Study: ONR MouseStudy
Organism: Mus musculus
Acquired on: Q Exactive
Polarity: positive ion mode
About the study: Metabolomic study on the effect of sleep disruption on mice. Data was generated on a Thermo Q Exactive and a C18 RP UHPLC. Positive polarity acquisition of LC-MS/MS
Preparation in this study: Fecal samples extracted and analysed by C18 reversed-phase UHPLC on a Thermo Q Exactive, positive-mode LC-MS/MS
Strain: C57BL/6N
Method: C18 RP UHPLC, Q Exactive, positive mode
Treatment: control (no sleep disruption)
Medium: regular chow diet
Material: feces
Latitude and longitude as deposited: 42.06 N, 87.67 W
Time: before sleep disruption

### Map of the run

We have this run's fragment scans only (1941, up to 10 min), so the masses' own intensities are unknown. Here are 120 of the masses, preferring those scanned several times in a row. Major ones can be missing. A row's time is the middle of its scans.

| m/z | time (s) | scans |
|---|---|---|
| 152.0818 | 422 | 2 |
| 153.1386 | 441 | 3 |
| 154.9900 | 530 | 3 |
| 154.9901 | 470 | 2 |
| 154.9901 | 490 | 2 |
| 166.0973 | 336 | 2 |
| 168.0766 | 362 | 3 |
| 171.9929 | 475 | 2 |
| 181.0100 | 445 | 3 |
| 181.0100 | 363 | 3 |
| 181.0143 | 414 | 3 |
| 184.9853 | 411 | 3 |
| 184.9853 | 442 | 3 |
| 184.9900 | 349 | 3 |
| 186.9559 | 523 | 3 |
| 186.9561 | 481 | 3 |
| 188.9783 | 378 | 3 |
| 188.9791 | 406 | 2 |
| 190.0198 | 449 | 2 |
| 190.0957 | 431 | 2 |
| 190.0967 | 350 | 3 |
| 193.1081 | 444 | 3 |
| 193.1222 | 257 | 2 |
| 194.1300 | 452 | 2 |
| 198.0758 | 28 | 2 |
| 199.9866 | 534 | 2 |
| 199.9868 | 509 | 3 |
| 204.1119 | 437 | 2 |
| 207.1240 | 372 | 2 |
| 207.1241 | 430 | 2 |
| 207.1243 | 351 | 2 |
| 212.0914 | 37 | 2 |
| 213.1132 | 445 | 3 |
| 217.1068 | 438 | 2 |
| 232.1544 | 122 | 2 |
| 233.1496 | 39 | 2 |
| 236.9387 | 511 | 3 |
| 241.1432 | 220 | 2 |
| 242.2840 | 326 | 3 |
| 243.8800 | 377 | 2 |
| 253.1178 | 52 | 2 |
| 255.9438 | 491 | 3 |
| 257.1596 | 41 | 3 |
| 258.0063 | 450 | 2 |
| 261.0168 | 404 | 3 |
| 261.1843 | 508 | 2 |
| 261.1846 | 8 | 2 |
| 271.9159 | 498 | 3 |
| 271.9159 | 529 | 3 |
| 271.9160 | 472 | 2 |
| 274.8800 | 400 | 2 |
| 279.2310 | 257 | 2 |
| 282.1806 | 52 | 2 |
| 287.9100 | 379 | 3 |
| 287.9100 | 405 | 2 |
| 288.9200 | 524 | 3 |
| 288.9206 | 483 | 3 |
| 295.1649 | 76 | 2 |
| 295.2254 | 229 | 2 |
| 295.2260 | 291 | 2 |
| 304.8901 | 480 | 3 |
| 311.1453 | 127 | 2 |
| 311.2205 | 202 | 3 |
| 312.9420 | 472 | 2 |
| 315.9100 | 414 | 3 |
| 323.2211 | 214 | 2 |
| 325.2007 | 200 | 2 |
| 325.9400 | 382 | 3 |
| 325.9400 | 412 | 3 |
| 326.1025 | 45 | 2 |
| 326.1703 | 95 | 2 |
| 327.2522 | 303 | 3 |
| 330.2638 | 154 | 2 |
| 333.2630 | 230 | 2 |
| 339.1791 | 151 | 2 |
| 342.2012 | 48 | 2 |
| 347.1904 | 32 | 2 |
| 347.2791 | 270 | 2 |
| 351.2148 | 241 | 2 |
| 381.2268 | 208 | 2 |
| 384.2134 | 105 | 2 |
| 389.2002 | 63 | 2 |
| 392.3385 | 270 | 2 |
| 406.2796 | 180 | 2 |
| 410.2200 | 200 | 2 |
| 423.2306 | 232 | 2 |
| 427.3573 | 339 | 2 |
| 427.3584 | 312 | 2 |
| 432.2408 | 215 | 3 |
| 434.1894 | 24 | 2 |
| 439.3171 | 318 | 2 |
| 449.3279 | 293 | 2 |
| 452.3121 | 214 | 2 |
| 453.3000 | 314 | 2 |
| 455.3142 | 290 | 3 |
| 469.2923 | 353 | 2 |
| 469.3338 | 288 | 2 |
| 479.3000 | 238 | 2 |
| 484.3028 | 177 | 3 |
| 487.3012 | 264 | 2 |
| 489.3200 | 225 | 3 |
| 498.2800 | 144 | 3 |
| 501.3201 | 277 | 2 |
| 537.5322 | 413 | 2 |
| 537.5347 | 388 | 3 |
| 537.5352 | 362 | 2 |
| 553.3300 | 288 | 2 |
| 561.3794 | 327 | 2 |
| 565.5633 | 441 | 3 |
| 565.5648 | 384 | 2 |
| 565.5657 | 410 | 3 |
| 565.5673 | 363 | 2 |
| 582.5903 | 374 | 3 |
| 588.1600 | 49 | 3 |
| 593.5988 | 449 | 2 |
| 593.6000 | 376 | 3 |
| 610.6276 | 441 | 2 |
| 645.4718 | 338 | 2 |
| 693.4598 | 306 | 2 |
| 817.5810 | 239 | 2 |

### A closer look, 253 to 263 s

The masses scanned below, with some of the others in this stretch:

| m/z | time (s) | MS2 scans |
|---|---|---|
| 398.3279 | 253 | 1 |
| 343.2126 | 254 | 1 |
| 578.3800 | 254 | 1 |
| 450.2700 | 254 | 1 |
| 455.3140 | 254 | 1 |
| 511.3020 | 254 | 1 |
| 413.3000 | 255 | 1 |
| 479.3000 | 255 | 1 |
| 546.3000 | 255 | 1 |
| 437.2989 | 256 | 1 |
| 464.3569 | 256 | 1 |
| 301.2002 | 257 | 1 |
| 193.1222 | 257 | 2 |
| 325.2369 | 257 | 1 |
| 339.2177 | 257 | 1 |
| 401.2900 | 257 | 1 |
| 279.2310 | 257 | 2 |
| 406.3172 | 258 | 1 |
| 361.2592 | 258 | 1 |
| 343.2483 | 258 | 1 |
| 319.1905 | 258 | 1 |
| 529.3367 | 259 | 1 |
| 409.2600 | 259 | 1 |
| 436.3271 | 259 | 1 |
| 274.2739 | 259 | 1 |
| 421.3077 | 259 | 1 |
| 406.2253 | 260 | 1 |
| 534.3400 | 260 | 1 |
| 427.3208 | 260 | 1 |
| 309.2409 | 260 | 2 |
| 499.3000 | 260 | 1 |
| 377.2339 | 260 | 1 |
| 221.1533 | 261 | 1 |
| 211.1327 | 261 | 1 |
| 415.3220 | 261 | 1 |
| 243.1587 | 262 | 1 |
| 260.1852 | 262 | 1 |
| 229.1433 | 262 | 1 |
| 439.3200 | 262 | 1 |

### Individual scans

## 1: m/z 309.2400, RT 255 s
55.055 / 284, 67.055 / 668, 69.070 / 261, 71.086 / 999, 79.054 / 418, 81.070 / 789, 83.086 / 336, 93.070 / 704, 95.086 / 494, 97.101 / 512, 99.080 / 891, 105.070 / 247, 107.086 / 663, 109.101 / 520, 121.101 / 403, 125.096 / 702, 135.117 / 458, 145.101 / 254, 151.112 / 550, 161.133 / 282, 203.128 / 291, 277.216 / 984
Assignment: A weak lead: FA 18:3;O methyl ester, C19H32O3, [M+H]+.

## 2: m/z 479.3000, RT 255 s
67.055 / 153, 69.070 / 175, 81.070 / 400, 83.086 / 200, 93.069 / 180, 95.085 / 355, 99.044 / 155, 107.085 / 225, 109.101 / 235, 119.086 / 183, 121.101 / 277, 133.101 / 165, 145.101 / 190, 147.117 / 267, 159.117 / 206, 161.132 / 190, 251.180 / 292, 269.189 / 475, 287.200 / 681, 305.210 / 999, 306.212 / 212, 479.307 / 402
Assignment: Ion C27H43O7+, likely [M+H]+ of C27H42O7; structure open.

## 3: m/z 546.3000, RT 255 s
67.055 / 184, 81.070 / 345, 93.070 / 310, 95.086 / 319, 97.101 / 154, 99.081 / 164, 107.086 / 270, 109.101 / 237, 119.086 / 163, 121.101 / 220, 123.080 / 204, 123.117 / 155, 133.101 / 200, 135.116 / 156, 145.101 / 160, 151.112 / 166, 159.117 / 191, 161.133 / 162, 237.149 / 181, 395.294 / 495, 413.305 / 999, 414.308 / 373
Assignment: Small ions: 109.101 C8H13+, 107.086 C8H11+, 95.086 C7H11+, 93.070 C7H9+, 81.070 C6H9+.

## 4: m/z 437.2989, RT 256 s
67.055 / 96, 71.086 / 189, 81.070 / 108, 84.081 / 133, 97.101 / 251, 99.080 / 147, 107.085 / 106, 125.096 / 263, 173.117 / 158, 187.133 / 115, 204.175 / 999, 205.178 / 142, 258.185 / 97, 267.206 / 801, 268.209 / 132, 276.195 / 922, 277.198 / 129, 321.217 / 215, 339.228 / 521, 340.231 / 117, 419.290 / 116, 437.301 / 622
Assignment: Neutral losses: H2O to 419.290. Best ion formula, uncertain: C24H41N2O5+.

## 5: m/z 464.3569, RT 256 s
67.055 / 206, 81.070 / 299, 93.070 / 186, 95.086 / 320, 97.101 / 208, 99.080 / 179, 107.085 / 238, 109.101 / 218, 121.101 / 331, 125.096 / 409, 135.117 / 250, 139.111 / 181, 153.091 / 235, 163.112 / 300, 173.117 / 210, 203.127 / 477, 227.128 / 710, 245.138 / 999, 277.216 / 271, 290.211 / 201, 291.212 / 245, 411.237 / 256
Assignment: Small ions: 135.117 C10H15+, 109.101 C8H13+, 107.085 C8H11+, 95.086 C7H11+, 81.070 C6H9+. Ranked ion formulas (unconfirmed): C24H50NO7+ 0.33.

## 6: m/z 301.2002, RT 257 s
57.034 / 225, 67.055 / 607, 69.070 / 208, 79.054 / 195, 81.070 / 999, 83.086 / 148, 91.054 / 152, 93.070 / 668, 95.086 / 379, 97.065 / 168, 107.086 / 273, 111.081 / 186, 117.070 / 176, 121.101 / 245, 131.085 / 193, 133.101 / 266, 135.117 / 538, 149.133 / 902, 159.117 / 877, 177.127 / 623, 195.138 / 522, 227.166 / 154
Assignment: Best ion formula, uncertain: C16H29O5+.

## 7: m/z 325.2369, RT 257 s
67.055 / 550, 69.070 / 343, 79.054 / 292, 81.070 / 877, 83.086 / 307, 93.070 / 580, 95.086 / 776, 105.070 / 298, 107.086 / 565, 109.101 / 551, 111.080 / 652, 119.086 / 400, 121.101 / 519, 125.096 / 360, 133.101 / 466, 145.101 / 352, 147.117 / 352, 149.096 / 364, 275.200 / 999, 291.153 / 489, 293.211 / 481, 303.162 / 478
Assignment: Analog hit: FA 18:2;O3 | [M+H-H2O]+ | delta +14.0157 | +CH2. That gives C19H33O4+. Most simply one more CH2 (methylated form or homolog), position undetermined. The scaffold is a hypothesis.

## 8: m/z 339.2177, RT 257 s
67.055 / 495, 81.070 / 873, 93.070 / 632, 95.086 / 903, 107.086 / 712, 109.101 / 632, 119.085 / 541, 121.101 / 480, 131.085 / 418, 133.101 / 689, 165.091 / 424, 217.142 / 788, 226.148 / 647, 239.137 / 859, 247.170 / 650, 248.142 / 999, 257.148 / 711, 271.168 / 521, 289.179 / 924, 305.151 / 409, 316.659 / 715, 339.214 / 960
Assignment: Best ion formula, uncertain: C19H31O5+.

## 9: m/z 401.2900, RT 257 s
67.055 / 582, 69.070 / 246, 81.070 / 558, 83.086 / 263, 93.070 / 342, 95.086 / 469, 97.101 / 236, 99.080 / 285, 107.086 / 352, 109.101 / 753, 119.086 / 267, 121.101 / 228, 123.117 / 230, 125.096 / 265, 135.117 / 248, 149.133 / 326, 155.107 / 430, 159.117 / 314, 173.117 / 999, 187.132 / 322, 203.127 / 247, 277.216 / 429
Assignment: Best ion formula, uncertain: C22H41O6+.

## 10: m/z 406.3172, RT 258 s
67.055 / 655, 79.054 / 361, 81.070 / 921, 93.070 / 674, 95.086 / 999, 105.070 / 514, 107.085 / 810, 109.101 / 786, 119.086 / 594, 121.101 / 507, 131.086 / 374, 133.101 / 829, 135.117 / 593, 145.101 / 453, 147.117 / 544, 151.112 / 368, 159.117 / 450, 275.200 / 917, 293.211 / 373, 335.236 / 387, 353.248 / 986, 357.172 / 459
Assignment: Best ion formula, uncertain: C21H44NO6+. Another ion of the same compound would help confirm this.

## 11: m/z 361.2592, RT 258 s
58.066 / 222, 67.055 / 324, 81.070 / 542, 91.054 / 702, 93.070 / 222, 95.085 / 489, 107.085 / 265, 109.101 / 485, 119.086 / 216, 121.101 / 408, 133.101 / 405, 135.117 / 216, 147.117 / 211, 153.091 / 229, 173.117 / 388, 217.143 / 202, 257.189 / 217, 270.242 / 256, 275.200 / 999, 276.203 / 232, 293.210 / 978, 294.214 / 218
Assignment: A weak lead: FA 18:1;O4 methyl ester, C19H36O6, [M+H]+.

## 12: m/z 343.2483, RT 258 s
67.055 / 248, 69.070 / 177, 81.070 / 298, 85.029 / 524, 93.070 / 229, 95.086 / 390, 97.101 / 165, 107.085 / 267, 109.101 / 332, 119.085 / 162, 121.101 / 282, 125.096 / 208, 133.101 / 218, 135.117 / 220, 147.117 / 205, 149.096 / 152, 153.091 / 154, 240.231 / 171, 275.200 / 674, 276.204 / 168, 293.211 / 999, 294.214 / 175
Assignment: Comes out with scan 11, and the two masses fit one molecule, C19H36O6, as [M+H]+ there and [M+H-H2O]+ here. That would make the ion C19H35O5+.
Chance of each structure for C19H34O5 [M+H]+: 13-Hydroxy-9-methoxy-10-oxo-11-octadecenoic acid, CCCCCC(O)C=CC(=O)C(CCCCCCCC(=O)O)OC: 9% | other: 91%

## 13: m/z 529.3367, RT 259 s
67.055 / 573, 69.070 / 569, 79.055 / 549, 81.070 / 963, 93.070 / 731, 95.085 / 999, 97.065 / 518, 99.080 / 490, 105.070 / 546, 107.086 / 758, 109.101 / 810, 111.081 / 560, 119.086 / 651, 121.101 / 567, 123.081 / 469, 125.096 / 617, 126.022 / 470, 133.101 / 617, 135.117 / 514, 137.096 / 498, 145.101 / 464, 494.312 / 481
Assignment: Small ions: 109.101 C8H13+, 107.086 C8H11+, 95.085 C7H11+, 93.070 C7H9+, 81.070 C6H9+.

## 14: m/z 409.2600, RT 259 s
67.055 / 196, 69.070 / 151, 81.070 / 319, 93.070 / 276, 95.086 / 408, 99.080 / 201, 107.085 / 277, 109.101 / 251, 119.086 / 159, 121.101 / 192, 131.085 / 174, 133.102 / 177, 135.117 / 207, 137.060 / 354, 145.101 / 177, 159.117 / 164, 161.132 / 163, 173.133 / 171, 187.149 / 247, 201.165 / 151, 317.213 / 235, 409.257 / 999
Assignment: Ion C23H37O6+; neutral C23H36O6, RDBE 6; structure open.

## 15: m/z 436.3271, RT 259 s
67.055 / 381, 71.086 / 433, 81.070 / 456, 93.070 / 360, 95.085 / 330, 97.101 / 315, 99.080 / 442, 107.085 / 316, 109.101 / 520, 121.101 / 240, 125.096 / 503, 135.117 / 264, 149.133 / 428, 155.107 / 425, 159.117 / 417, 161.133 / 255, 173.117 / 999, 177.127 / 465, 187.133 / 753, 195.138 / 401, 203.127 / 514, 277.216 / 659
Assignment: Ion C22H46NO7+, likely [M+NH4]+ of C22H42O7; structure open.

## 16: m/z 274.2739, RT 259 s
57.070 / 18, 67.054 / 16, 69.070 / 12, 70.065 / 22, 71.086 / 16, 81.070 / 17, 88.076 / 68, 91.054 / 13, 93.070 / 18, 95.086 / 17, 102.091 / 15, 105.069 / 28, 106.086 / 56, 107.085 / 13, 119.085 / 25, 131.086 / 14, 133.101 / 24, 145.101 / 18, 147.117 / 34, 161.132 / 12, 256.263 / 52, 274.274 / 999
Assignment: Composition C16H36NO2+; not identified further.

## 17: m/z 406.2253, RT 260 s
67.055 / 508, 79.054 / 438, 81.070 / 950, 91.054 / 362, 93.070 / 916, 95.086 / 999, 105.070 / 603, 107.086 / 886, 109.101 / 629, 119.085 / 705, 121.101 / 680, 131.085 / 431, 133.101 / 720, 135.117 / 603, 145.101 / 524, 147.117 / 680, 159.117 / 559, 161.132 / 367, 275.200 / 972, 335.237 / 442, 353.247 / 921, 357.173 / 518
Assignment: Small ions: 119.085 C9H11+, 107.086 C8H11+, 95.086 C7H11+, 93.070 C7H9+, 81.070 C6H9+.

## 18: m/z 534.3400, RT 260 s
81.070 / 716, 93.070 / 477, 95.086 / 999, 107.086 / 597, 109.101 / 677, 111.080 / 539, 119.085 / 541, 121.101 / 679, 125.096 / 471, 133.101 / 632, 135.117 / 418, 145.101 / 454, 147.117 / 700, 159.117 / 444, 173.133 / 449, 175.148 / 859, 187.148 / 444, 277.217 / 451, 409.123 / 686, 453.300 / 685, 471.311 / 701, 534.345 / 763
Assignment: Ion C30H48NO7+, likely [M+NH4]+ of C30H44O7; structure open.
Chance of each structure for C30H44O7 [M+NH4]+: C=C(C)C1CCC2(C(=O)O)CCC3(C(=O)O)C(CCC4C5(C)C(C(=O)O)C(O)C(C)(C)C5CCC43C)C12: 5% | CC1(C(=O)O)CCC2(C)CCC3(C)C(=CC(=O)C4C(C)(CC(=O)O)C(C(C)(C)C(=O)O)CCC43C)C2C1: 5% | other: 90%

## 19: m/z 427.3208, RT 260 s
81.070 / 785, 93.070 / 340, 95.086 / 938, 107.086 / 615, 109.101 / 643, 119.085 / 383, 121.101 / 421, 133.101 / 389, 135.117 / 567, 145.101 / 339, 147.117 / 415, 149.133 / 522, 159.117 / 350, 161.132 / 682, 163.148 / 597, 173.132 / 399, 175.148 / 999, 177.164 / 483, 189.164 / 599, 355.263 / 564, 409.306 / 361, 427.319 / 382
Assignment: Small ions: 161.132 C12H17+, 109.101 C8H13+, 107.086 C8H11+, 95.086 C7H11+, 81.070 C6H9+.

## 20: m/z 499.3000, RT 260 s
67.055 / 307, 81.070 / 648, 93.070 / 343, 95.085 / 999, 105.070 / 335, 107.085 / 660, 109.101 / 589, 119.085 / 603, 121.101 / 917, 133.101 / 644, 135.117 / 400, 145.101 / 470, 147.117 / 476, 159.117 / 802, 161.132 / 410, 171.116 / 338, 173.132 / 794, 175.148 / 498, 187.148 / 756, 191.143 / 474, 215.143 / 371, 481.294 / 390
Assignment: Composition C30H43O6+; not identified further.

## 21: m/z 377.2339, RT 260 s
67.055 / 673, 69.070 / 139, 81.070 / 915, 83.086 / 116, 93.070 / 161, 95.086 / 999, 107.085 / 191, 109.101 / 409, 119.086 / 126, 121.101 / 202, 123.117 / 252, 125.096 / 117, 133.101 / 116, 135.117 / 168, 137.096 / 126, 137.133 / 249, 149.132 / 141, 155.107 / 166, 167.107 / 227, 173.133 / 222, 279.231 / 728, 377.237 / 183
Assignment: Best ion formula, uncertain: C22H33O5+.

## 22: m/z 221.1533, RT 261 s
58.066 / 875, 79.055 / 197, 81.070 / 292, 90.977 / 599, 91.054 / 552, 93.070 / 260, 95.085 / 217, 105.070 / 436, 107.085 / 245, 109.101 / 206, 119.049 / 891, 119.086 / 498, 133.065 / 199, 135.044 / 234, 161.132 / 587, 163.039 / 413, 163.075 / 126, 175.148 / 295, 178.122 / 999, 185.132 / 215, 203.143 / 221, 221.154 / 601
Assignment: Neutral losses: H2O to 203.143, 2 H2O to 185.132, CH2O2 to 175.148, C2H4O2 to 161.132. Composition C14H21O2+; not identified further.

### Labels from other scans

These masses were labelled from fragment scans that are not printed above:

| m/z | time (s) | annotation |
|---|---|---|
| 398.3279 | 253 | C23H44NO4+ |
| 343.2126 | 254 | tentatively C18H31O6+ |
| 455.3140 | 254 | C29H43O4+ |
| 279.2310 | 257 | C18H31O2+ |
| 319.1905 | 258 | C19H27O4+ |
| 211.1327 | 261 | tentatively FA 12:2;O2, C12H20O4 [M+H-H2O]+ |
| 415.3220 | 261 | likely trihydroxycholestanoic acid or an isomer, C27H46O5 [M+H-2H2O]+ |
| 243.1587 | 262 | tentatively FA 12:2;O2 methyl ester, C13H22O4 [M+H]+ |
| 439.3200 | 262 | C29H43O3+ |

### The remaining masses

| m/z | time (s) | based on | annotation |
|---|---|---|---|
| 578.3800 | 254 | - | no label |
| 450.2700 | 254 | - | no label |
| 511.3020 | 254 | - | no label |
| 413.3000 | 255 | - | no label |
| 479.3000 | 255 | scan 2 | probably C27H42O7 [M+H]+ |
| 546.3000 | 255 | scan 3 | no label |
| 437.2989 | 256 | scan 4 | tentatively C24H41N2O5+ |
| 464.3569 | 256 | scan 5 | no label |
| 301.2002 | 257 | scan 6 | tentatively C16H29O5+ |
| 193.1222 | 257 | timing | probably [M+H-2H2O]+ of the molecule that gives 211.1327 (tentatively FA 12:2;O2) |
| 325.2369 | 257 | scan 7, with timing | probably [M+H-2H2O]+ of the molecule that gives 361.2592 (tentatively FA 18:1;O4 methyl ester) |
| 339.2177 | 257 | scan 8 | tentatively C19H31O5+ |
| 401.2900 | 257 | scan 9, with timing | probably [M+H-H2O]+ of the molecule that gives 436.3271 (C22H42O7) |
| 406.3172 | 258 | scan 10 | tentatively C21H44NO6+ |
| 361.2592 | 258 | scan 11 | tentatively FA 18:1;O4 methyl ester, C19H36O6 [M+H]+ |
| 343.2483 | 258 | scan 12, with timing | probably [M+H-H2O]+ of the molecule that gives 361.2592 (tentatively FA 18:1;O4 methyl ester) |
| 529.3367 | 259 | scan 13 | no label |
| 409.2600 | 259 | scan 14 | C23H37O6+ |
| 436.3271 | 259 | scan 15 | probably C22H42O7 [M+NH4]+ |
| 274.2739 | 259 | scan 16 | C16H36NO2+ |
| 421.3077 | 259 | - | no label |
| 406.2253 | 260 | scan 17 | no label |
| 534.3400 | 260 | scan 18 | probably C30H44O7 [M+NH4]+ |
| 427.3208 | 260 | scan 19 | no label |
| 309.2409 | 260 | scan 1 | tentatively FA 18:3;O methyl ester, C19H32O3 [M+H]+ |
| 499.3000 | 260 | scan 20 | C30H43O6+ |
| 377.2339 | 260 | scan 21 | tentatively C22H33O5+ |
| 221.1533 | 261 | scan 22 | C14H21O2+ |
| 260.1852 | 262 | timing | probably [M+NH4]+ of the molecule that gives 243.1587 (tentatively FA 12:2;O2 methyl ester) |
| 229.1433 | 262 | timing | probably [M+H]+ of the molecule that gives 211.1327 (tentatively FA 12:2;O2) |

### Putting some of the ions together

- At 258 s, 3 masses probably come from one molecule, tentatively FA 18:1;O4 methyl ester (C19H36O6): 361.2592 [M+H]+, 343.2483 [M+H-H2O]+ and 325.2369 [M+H-2H2O]+.
- At 259 s, 2 masses probably come from one molecule, C22H42O7: 436.3271 [M+NH4]+ and 401.2900 [M+H-H2O]+.
- At 261 s, 3 masses probably come from one molecule, tentatively FA 12:2;O2 (C12H20O4): 211.1327 [M+H-H2O]+, 229.1433 [M+H]+ and 193.1222 [M+H-2H2O]+.
- At 262 s, 2 masses probably come from one molecule, tentatively FA 12:2;O2 methyl ester (C13H22O4): 243.1587 [M+H]+ and 260.1852 [M+NH4]+.